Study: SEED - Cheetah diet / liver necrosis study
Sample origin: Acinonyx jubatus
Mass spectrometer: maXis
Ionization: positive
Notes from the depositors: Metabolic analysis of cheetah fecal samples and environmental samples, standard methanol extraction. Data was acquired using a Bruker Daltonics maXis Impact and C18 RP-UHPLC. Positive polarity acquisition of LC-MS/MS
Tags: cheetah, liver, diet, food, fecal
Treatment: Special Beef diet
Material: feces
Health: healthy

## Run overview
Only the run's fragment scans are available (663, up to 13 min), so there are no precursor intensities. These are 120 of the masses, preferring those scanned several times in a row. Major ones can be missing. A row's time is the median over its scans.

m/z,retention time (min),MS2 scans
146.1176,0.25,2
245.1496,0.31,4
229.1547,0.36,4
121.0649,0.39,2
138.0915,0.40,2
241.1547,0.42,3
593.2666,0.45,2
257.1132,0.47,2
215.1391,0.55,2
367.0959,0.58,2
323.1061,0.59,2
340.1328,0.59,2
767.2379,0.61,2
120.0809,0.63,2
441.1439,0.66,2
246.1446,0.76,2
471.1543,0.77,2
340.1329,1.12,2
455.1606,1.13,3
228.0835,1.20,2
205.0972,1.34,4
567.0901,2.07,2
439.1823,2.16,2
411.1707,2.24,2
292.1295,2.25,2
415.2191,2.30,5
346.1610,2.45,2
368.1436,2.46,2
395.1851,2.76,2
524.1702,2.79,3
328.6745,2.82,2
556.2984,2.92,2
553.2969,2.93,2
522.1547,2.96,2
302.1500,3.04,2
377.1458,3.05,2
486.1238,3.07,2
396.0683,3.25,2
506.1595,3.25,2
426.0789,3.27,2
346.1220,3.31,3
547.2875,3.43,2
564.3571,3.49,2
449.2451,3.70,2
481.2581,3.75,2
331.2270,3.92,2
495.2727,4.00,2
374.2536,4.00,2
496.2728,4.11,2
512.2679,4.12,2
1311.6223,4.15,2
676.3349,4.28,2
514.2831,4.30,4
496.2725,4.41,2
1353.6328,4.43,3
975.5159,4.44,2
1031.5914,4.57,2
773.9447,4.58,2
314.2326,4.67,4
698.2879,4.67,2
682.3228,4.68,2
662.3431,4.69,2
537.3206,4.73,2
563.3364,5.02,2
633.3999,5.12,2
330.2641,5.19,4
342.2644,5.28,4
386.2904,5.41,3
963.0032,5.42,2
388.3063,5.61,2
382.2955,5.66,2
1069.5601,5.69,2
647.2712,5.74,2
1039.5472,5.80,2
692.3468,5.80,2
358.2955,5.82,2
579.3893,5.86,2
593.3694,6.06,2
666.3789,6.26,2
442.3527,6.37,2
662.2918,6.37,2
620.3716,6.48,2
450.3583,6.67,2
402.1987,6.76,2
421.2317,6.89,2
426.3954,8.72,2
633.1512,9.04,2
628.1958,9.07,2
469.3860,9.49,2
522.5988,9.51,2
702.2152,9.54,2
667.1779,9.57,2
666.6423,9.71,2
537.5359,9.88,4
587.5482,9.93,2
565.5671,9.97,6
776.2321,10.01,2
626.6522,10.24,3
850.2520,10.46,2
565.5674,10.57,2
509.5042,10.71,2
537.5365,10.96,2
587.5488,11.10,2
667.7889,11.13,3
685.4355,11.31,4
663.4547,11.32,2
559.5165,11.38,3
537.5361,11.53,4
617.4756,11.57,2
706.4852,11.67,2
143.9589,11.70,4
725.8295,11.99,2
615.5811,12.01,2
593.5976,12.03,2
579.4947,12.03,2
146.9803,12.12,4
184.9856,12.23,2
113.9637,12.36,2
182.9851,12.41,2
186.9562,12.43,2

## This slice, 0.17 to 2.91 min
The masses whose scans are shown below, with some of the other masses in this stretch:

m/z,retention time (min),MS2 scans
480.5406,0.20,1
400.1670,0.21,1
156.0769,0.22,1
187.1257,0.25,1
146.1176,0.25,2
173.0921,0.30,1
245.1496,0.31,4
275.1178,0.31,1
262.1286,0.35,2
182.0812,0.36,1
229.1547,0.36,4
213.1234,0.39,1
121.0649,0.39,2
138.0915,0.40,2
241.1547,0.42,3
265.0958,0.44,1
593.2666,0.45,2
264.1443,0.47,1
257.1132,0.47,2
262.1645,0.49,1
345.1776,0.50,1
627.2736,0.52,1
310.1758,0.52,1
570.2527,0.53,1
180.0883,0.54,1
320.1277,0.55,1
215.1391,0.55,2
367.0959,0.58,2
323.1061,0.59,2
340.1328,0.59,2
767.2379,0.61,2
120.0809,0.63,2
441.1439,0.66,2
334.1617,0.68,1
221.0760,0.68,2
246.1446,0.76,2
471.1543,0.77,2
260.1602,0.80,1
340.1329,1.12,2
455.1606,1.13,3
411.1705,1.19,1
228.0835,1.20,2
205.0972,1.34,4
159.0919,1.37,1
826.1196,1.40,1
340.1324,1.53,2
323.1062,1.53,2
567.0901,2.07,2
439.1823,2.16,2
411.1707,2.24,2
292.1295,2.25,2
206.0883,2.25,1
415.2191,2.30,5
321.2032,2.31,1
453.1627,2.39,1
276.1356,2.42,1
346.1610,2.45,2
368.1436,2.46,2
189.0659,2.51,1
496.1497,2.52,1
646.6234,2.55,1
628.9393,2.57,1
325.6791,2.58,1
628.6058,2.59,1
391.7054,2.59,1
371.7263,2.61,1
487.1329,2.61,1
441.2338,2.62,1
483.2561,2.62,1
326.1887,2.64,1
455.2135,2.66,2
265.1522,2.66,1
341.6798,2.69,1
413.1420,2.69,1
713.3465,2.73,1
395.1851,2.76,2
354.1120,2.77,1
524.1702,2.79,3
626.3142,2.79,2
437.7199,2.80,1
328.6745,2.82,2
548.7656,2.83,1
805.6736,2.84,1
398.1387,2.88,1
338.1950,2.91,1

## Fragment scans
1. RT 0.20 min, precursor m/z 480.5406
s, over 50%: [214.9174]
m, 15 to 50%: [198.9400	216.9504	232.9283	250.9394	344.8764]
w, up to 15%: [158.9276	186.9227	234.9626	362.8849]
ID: Likely inorganic or metal-containing ion.

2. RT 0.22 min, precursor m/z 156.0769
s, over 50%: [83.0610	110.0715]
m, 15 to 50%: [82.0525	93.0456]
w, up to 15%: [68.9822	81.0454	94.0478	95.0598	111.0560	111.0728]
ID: C6H9N3O2, seen as [M+H]+. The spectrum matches histidine, NC(Cc1c[nH]cn1)C(=O)O (MSI level 2).
Annotated peaks: 81.0454: C4H5N2+ loss of C2H5NO2; 83.0610: C4H7N2+ loss of C2H3NO2; 93.0456: C5H5N2+ loss of CH5NO2; 95.0598: C5H7N2+ loss of CH3NO2; 110.0715: C5H8N3+ histidine immonium; 111.0560: C5H7N2O+ loss of CH3NO

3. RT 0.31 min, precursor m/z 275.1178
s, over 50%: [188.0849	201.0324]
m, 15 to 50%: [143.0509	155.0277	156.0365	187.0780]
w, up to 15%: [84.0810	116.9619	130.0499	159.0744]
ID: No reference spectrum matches. Tentative formulas, best first: C10H19N4O3S+ 0.08. Small ions: 130.0499 C5H8NO3+, 84.0810 C5H10N+.

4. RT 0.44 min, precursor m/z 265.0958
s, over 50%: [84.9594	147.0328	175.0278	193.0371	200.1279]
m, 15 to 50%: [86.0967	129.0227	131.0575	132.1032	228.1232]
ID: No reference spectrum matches. No confident formula. Small ions: 86.0967 C5H12N+.

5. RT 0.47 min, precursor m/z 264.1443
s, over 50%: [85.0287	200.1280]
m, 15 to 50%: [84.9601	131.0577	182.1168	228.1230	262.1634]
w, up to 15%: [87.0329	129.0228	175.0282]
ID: acylcarnitine; CAR 4:0;O2; C11H21NO6; [M+H]+.
Annotated peaks: 85.0287: C4H5O2+; 182.1168: C10H16NO2+; 200.1280: C10H18NO3+ loss of CH2O2 + H2O; 228.1230: C11H18NO4+ loss of 2 H2O

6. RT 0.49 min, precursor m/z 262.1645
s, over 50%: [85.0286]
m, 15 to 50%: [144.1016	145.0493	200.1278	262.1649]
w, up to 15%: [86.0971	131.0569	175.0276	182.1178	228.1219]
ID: [M+H]+ of CAR 5:0;O, C12H23NO5 (rule-based lipid annotation). The places of the oxygens and of any double bond are not determined.
Annotated peaks: 85.0286: C4H5O2+; 86.0971: C5H12N+; 144.1016: C7H14NO2+; 145.0493: C6H9O4+; 182.1178: C10H16NO2+; 200.1278: C10H18NO3+ loss of C2H6O2; 262.1649: C12H24NO5+ (precursor)

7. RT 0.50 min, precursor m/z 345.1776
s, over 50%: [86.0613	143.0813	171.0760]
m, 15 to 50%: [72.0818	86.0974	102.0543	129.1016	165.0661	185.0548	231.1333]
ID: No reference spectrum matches. No confident formula. Small ions: 171.0760 C7H11N2O3+, 143.0813 C6H11N2O2+.

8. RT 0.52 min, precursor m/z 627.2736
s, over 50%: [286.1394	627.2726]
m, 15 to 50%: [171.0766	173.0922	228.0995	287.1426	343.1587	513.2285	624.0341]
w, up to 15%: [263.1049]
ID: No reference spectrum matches. No confident formula. Small ions: 173.0922 C7H13N2O3+, 171.0766 C7H11N2O3+.

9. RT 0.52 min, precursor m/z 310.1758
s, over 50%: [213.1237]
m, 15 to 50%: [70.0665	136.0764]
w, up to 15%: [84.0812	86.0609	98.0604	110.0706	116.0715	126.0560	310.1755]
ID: Ion formula probably C15H24N3O4+. This spectrum alone may not be enough to confirm it.
Annotated peaks: 84.0812: C5H10N+; 86.0609: C4H8NO+; 98.0604: C5H8NO+; 110.0706: C5H8N3+; 116.0715: C5H10NO2+; 126.0560: C6H8NO2+; 136.0764: C8H10NO+; 213.1237: C10H17N2O3+ loss of C5H7NO; 310.1755: C15H24N3O4+ (precursor)
Chance of each structure for C15H23N3O4 [M+H]+: Pro-Pro-Pro, O=C(O)C1CCCN1C(=O)C1CCCN1C(=O)C1CCCN1 (0.44); not listed (0.56)

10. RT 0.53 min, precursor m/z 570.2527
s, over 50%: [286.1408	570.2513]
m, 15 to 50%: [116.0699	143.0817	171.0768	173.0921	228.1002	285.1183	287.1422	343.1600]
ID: C23H36N7O10+; most likely C23H35N7O10 as [M+H]+. No structure assigned.
Annotated peaks: 116.0699: C5H10NO2+; 143.0817: C6H11N2O2+; 171.0768: C7H11N2O3+; 173.0921: C7H13N2O3+; 228.1002: C10H10N7+; 285.1183: C10H21O9+; 343.1600: C13H27O10+; 570.2513: C23H36N7O10+ (precursor)

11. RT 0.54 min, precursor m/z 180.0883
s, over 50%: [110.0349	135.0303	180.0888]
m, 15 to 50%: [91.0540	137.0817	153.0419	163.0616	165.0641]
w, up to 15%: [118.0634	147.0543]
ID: C7H10N5O+; most likely C7H9N5O as [M+H]+. No structure assigned.
Annotated peaks: 110.0349: C4H4N3O+ loss of C3H6N2; 135.0303: C5H3N4O+ loss of C2H7N; 137.0817: C6H9N4+ loss of HNCO; 147.0543: C6H5N5+•; 163.0616: C7H7N4O+ loss of NH3; 165.0641: C6H7N5O+•; 180.0888: C7H10N5O+ (precursor)
Chance of each structure for C7H9N5O [M+H]+: CN(C)c1nc2nc[nH]c2c(=O)[nH]1 (0.52); not listed (0.48)

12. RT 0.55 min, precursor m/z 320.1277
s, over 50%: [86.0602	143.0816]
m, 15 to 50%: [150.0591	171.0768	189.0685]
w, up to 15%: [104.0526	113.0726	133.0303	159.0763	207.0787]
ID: C12H22N3O5S+; most likely C12H21N3O5S as [M+H]+. No structure assigned.
Annotated peaks: 86.0602: C4H8NO+; 104.0526: C4H10NS+; 143.0816: C6H11N2O2+; 150.0591: C5H12NO2S+; 159.0763: C6H11N2O3+; 171.0768: C7H11N2O3+; 189.0685: C7H13N2O2S+
Chance of each structure for C12H21N3O5S [M+H]+: CSCCC(NC(=O)CNC(=O)C1CC(O)CN1)C(=O)O (in silico) (0.21); not listed (0.79)

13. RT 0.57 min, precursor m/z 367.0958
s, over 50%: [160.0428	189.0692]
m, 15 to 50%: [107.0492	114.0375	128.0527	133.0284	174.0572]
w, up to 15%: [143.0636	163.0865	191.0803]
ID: C16H19N2O6S+; most likely C16H18N2O6S as [M+H]+. No structure assigned.
Annotated peaks: 107.0492: C7H7O+; 114.0375: C5H8NS+; 128.0527: C6H10NS+; 133.0284: C8H5O2+; 143.0636: C6H11N2S+; 160.0428: C6H10NO2S+; 163.0865: C9H11N2O+

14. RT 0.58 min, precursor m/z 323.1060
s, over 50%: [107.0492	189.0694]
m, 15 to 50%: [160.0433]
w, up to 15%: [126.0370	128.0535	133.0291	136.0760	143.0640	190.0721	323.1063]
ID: The ion is C15H19N2O4S+.
Annotated peaks: 107.0492: C7H7O+; 126.0370: C6H8NS+; 128.0535: C6H10NS+; 133.0291: C8H5O2+; 136.0760: C8H10NO+; 143.0640: C6H11N2S+; 160.0433: C6H10NO2S+; 189.0694: C7H13N2O2S+; 323.1063: C15H19N2O4S+ (precursor)

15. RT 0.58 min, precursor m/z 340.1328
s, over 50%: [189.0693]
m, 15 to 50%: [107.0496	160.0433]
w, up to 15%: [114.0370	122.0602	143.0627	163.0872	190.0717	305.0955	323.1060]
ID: Tentatively CC1(C)SC(CNC(=O)C(N)c2ccc(O)cc2)NC1C(=O)O (C15H21N3O4S, [M+H]+).
Annotated peaks: 107.0496: C7H7O+; 114.0370: C5H8NS+; 122.0602: C7H8NO+; 160.0433: C6H10NO2S+; 163.0872: C9H11N2O+; 189.0693: C7H13N2O2S+; 305.0955: C15H17N2O3S+ loss of H2O + NH3; 323.1060: C15H19N2O4S+ loss of NH3
Chance of each structure for C15H21N3O4S [M+H]+: CC1(C)SC(CNC(=O)C(N)c2ccc(O)cc2)NC1C(=O)O (0.63); not listed (0.37)

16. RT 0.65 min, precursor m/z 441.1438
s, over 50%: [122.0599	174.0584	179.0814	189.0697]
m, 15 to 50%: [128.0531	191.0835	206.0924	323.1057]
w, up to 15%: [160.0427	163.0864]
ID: C18H25N4O7S+; most likely C18H24N4O7S as [M+H]+. No structure assigned.
Annotated peaks: 122.0599: C7H8NO+; 128.0531: C6H10NS+; 160.0427: C6H10NO2S+; 163.0864: C9H11N2O+; 174.0584: C7H12NO2S+; 179.0814: C9H11N2O2+; 206.0924: C10H12N3O2+; 323.1057: C15H19N2O4S+

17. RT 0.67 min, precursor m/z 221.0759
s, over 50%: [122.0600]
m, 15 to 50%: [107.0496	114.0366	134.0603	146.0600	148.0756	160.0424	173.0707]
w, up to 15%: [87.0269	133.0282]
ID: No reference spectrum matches. No confident formula. Small ions: 122.0600 C7H8NO+, 107.0496 C7H7O+.

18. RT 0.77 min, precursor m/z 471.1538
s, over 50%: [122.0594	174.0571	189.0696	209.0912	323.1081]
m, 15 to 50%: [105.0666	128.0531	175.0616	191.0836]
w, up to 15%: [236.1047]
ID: C19H27N4O8S+; most likely C19H26N4O8S as [M+H]+. No structure assigned.
Annotated peaks: 105.0666: C3H9N2O2+; 122.0594: C7H8NO+; 128.0531: C6H10NS+; 209.0912: C10H13N2O3+; 236.1047: C13H16O4+•; 323.1081: C18H17N3OS+•
Chance of each structure for C19H26N4O8S [M+H]+: CC1(C)SC(C(NC(=O)C(NC(=O)C(N)CO)c2ccc(O)cc2)C(=O)O)NC1C(=O)O (in silico) (0.12); CC1(C)SC(C(NC(=O)C(N)c2ccc(O)cc2)C(=O)OCC(N)C(=O)O)NC1C(=O)O (in silico) (0.03); CC(C)(S)C(N=CC(NC(=O)C(N)c1ccc(O)cc1)C(=O)O)C(=O)NC(CO)C(=O)O (in silico) (0.03); not listed (0.82)

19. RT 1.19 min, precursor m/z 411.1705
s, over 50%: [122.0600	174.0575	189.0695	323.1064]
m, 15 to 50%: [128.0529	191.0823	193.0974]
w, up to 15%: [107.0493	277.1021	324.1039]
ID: Ion formula probably C18H27N4O5S+.
Annotated peaks: 107.0493: C7H7O+; 122.0600: C7H8NO+; 128.0529: C6H10NS+; 191.0823: C10H11N2O2+; 193.0974: C10H13N2O2+; 323.1064: C15H19N2O4S+ loss of C3H8N2O
Chance of each structure for C18H26N4O5S [M+H]+: CC(N)C(=O)NC(C(=O)NCC1NC(C(=O)O)C(C)(C)S1)c1ccc(O)cc1 (in silico) (0.11); not listed (0.89)

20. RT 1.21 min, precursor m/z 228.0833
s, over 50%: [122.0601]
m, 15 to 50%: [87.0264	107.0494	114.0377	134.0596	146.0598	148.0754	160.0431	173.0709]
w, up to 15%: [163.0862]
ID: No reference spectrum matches. No confident formula.

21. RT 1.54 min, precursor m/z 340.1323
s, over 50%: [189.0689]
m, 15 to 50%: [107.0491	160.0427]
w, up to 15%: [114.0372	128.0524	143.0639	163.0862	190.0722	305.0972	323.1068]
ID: Tentatively CC1(C)SC(CNC(=O)C(N)c2ccc(O)cc2)NC1C(=O)O (C15H21N3O4S, [M+H]+).
Annotated peaks: 107.0491: C7H7O+; 114.0372: C5H8NS+; 128.0524: C6H10NS+; 143.0639: C6H11N2S+; 160.0427: C6H10NO2S+; 163.0862: C9H11N2O+; 189.0689: C7H13N2O2S+; 323.1068: C15H19N2O4S+ loss of NH3
Chance of each structure for C15H21N3O4S [M+H]+: CC1(C)SC(CNC(=O)C(N)c2ccc(O)cc2)NC1C(=O)O (0.63); not listed (0.37)

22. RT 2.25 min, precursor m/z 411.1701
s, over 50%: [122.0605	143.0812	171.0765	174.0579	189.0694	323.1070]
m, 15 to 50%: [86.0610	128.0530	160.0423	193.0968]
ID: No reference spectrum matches. Tentative formulas, best first: C18H27N4O5S+ 0.20. Small ions: 171.0765 C7H11N2O3+, 143.0812 C6H11N2O2+, 122.0605 C7H8NO+.

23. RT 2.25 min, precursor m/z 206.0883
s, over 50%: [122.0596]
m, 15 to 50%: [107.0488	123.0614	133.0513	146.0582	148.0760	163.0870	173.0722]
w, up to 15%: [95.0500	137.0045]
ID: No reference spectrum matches. No confident formula. Small ions: 107.0488 C7H7O+.

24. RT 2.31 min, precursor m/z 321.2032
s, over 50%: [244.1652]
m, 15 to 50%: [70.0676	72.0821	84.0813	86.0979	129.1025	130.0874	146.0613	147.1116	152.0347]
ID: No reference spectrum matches. No confident formula. Small ions: 129.1025 C6H13N2O+, 84.0813 C5H10N+.

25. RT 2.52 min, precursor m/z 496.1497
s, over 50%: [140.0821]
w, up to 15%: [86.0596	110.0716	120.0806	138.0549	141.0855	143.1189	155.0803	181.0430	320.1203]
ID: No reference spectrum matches. No confident formula. Small ions: 140.0821 C6H10N3O+, 86.0596 C4H8NO+.

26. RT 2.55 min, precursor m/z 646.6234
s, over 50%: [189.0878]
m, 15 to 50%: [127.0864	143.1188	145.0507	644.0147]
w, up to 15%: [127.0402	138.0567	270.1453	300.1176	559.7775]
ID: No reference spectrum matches. No confident formula. Small ions: 145.0507 C7H5N4+, 127.0864 C6H11N2O+.

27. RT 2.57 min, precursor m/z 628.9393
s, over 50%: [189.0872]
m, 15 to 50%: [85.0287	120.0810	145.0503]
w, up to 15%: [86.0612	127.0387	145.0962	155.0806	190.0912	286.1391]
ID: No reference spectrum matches. No confident formula. Small ions: 127.0387 C6H7O3+, 120.0810 C8H10N+, 85.0287 C4H5O2+.

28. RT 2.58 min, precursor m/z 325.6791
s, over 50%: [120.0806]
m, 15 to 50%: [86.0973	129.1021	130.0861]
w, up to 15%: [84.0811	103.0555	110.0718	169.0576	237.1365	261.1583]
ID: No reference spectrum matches. No confident formula. Small ions: 120.0806 C8H10N+, 110.0718 C5H8N3+, 84.0811 C5H10N+.

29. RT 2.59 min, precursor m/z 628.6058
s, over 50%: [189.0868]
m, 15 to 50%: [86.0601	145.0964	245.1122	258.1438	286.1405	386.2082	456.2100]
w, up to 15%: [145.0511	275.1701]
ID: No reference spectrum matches. No confident formula. Small ions: 145.0511 C7H5N4+, 86.0601 C4H8NO+.

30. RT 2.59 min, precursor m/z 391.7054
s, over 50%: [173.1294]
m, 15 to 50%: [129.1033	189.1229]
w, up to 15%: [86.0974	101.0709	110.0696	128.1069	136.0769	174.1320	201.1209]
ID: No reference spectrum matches. No confident formula. Small ions: 128.1069 C7H14NO+, 101.0709 C4H9N2O+.

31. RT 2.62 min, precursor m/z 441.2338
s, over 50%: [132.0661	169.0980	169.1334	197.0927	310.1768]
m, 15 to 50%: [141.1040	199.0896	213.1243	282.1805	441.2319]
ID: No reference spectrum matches. No confident formula. Small ions: 169.1334 C9H17N2O+, 132.0661 C5H10NO3+.

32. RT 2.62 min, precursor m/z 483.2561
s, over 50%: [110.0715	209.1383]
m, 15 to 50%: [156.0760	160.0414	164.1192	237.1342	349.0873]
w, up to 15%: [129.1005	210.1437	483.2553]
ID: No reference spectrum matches. No confident formula. Small ions: 110.0715 C5H8N3+.

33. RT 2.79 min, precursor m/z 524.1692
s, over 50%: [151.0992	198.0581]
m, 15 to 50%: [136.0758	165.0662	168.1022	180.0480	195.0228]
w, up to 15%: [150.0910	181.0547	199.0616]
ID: Ion formula probably C23H30N3O9S+.
Annotated peaks: 136.0758: C8H10NO+; 150.0910: C9H12NO+; 151.0992: C9H13NO+•; 165.0662: C8H9N2O2+; 168.1022: C9H14NO2+; 180.0480: C9H10NOS+; 198.0581: C9H12NO2S+

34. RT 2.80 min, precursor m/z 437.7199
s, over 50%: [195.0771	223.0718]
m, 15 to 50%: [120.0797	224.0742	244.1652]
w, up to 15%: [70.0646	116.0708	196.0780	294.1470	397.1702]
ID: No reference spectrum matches. No confident formula. Small ions: 116.0708 C5H10NO2+, 70.0646 C4H8N+.

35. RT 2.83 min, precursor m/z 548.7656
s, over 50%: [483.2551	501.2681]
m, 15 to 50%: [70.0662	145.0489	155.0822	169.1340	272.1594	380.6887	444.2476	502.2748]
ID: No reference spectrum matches. No confident formula. Small ions: 169.1340 C9H17N2O+, 155.0822 C7H11N2O2+.

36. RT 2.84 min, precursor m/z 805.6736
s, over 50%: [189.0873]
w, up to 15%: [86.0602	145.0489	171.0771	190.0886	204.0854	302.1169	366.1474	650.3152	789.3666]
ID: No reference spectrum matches. No confident formula. Small ions: 171.0771 C7H11N2O3+, 86.0602 C4H8NO+.

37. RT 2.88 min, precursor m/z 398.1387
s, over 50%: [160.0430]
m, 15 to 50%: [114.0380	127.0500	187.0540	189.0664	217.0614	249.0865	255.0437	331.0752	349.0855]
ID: Ion formula probably C17H24N3O6S+.
Annotated peaks: 114.0380: C5H8NS+; 127.0500: C5H7N2O2+; 160.0430: C6H10NO2S+; 189.0664: C10H9N2O2+; 217.0614: C11H9N2O3+; 249.0865: C12H13N2O4+; 255.0437: C10H11N2O4S+; 331.0752: C16H15N2O4S+; 349.0855: C16H17N2O5S+

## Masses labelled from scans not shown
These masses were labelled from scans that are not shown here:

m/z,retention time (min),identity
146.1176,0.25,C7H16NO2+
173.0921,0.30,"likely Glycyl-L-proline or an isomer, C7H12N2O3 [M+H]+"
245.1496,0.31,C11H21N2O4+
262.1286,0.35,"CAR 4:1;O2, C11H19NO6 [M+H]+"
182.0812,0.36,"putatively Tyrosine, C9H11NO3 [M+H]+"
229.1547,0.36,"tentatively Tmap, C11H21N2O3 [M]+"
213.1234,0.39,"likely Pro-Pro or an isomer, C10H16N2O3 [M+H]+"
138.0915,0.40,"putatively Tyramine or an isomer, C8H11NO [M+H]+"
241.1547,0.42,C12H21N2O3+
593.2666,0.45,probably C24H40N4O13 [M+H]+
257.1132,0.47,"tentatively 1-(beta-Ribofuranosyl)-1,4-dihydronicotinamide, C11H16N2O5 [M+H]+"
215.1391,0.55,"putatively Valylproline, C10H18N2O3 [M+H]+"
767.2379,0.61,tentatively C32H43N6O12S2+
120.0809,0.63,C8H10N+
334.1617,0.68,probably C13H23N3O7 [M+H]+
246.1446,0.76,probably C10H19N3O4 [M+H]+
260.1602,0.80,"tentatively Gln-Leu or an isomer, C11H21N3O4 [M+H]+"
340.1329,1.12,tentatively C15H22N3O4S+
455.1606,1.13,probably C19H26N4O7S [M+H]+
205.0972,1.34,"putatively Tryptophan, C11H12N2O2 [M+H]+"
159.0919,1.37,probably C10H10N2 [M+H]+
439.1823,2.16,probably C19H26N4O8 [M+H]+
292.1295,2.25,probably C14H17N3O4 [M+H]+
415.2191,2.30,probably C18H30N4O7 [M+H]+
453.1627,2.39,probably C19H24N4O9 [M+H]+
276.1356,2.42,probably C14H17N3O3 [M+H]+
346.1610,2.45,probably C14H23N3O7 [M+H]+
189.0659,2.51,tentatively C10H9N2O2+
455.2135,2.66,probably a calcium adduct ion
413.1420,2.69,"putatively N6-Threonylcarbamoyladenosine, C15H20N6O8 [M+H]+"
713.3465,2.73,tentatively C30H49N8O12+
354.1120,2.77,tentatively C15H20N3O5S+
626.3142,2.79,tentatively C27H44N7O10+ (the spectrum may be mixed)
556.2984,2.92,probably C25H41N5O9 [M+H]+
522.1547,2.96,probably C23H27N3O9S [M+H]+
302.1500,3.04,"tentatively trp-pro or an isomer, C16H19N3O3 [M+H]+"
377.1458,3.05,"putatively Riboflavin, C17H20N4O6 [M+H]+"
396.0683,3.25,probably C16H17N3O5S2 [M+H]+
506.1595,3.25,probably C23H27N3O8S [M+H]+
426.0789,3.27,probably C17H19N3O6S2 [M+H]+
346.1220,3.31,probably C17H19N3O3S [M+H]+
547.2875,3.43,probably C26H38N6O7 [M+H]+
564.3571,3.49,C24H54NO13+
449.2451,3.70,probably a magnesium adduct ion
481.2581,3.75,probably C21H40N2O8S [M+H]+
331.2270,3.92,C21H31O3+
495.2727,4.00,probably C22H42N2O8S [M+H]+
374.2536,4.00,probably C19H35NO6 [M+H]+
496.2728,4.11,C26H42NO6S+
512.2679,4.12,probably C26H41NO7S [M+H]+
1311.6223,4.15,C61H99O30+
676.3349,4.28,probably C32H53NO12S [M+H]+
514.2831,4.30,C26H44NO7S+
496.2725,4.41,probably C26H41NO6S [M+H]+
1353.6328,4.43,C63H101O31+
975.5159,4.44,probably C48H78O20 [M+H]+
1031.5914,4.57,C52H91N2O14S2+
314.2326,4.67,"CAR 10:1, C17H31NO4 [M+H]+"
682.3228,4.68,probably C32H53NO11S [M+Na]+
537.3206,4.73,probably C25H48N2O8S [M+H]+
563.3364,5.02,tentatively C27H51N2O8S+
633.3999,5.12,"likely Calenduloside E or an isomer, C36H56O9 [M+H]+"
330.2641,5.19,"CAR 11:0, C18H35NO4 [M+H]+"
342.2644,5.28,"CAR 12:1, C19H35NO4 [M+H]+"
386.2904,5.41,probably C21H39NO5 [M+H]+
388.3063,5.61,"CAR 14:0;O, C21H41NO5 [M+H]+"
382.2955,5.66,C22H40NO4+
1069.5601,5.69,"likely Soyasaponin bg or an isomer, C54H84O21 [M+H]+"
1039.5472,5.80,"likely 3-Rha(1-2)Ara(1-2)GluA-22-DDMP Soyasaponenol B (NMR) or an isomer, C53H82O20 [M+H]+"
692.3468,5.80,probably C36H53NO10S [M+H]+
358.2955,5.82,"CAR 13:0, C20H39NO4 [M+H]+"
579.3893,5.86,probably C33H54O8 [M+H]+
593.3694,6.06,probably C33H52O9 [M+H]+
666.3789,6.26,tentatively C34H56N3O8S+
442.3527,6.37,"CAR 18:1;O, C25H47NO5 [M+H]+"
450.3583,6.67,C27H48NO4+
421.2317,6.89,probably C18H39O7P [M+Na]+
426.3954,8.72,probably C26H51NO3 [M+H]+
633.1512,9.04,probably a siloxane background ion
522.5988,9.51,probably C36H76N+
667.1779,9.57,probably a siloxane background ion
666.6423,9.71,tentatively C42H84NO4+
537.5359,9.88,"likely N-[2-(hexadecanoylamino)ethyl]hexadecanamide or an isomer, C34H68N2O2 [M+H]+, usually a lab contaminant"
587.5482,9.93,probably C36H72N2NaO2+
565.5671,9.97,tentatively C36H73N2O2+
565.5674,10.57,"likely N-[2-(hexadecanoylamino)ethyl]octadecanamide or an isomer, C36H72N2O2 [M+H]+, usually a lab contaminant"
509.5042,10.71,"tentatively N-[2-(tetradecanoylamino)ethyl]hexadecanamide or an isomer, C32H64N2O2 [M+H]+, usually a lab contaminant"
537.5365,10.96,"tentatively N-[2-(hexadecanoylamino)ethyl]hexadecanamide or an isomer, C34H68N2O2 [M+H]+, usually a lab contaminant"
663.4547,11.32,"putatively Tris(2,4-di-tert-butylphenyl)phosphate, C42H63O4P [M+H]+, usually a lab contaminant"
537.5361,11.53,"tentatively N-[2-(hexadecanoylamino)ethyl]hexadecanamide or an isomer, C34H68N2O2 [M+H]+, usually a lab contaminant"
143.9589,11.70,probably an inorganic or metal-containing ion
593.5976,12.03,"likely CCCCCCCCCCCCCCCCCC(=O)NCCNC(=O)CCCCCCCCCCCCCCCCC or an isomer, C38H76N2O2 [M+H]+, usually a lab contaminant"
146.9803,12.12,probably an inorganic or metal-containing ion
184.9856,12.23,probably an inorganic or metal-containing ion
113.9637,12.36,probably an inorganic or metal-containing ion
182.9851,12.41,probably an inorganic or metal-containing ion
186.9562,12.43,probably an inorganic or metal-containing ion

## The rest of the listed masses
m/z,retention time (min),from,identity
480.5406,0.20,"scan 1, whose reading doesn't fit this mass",unassigned
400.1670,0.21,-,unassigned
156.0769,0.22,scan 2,"putatively histidine, C6H9N3O2 [M+H]+"
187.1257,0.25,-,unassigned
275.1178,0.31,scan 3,unassigned
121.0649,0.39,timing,probably [M+H-NH3]+ of the molecule that gives 138.0915 (putatively Tyramine or an isomer)
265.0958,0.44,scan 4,unassigned
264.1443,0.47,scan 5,"CAR 4:0;O2, C11H21NO6 [M+H]+"
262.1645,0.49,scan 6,"CAR 5:0;O, C12H23NO5 [M+H]+"
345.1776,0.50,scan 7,unassigned
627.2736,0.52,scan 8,unassigned
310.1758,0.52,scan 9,tentatively C15H24N3O4+
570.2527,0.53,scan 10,probably C23H35N7O10 [M+H]+
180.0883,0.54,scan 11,probably C7H9N5O [M+H]+
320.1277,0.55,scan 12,probably C12H21N3O5S [M+H]+
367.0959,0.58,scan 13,probably C16H18N2O6S [M+H]+
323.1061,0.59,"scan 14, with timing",probably [M+H-NH3]+ of the molecule that gives 340.1328 (tentatively CC1(C)SC(CNC(=O)C(N)c2ccc(O)cc2)NC1C(=O)O)
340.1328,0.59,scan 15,"tentatively CC1(C)SC(CNC(=O)C(N)c2ccc(O)cc2)NC1C(=O)O, C15H21N3O4S [M+H]+"
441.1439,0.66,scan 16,probably C18H24N4O7S [M+H]+
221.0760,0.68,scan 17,unassigned
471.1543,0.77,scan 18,probably C19H26N4O8S [M+H]+
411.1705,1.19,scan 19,tentatively C18H27N4O5S+
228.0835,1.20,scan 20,unassigned
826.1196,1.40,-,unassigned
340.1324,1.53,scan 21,"tentatively CC1(C)SC(CNC(=O)C(N)c2ccc(O)cc2)NC1C(=O)O, C15H21N3O4S [M+H]+"
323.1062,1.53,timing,probably [M+H-NH3]+ of the molecule that gives 340.1324 (tentatively CC1(C)SC(CNC(=O)C(N)c2ccc(O)cc2)NC1C(=O)O)
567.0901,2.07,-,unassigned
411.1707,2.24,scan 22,unassigned
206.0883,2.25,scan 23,unassigned
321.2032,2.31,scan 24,unassigned
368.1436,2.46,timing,probably [M+Na]+ of the molecule that gives 346.1610 (C14H23N3O7)
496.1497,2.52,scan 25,unassigned
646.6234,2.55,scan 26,unassigned
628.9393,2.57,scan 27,unassigned
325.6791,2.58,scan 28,unassigned
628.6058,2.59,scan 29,unassigned
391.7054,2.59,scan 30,unassigned
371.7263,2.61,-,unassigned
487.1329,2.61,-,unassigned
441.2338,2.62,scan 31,unassigned
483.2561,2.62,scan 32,unassigned
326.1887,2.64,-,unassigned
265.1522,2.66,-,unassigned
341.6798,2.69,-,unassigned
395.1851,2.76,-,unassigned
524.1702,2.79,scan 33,tentatively C23H30N3O9S+
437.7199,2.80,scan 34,unassigned
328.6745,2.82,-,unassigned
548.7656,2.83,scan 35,unassigned
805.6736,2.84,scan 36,unassigned
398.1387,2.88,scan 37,tentatively C17H24N3O6S+
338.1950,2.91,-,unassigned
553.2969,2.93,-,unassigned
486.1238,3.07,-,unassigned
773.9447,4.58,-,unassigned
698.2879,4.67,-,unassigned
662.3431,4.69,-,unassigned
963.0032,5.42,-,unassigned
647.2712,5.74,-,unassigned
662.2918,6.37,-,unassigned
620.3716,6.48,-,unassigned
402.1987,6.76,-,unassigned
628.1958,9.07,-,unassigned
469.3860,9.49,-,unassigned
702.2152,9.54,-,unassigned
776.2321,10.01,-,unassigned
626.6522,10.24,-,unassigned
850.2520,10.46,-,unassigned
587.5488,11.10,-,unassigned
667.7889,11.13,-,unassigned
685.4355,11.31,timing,"probably [M+Na]+ of the molecule that gives 663.4547 (putatively Tris(2,4-di-tert-butylphenyl)phosphate), usually a lab contaminant"
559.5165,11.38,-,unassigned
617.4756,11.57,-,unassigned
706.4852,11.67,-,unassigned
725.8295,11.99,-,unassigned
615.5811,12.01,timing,"probably [M+Na]+ of the molecule that gives 593.5976 (C38H76N2O2), usually a lab contaminant"
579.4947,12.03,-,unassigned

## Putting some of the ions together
- At 0.40 min, 2 masses probably come from one molecule, putatively Tyramine or an isomer (C8H11NO): 138.0915 [M+H]+ and 121.0649 [M+H-NH3]+.
- At 0.59 min, 2 masses probably come from one molecule, tentatively CC1(C)SC(CNC(=O)C(N)c2ccc(O)cc2)NC1C(=O)O (C15H21N3O4S): 340.1328 [M+H]+ and 323.1061 [M+H-NH3]+.
- At 1.53 min, 2 masses probably come from one molecule, tentatively CC1(C)SC(CNC(=O)C(N)c2ccc(O)cc2)NC1C(=O)O (C15H21N3O4S): 340.1324 [M+H]+ and 323.1062 [M+H-NH3]+.
- At 2.45 min, 2 masses probably come from one molecule, C14H23N3O7: 346.1610 [M+H]+ and 368.1436 [M+Na]+.
- At 11.32 min, 2 masses probably come from one molecule, putatively Tris(2,4-di-tert-butylphenyl)phosphate (C42H63O4P), usually a lab contaminant: 663.4547 [M+H]+ and 685.4355 [M+Na]+.
- At 12.03 min, 2 masses probably come from one molecule, likely CCCCCCCCCCCCCCCCCC(=O)NCCNC(=O)CCCCCCCCCCCCCCCCC or an isomer (C38H76N2O2), usually a lab contaminant: 593.5976 [M+H]+ and 615.5811 [M+Na]+.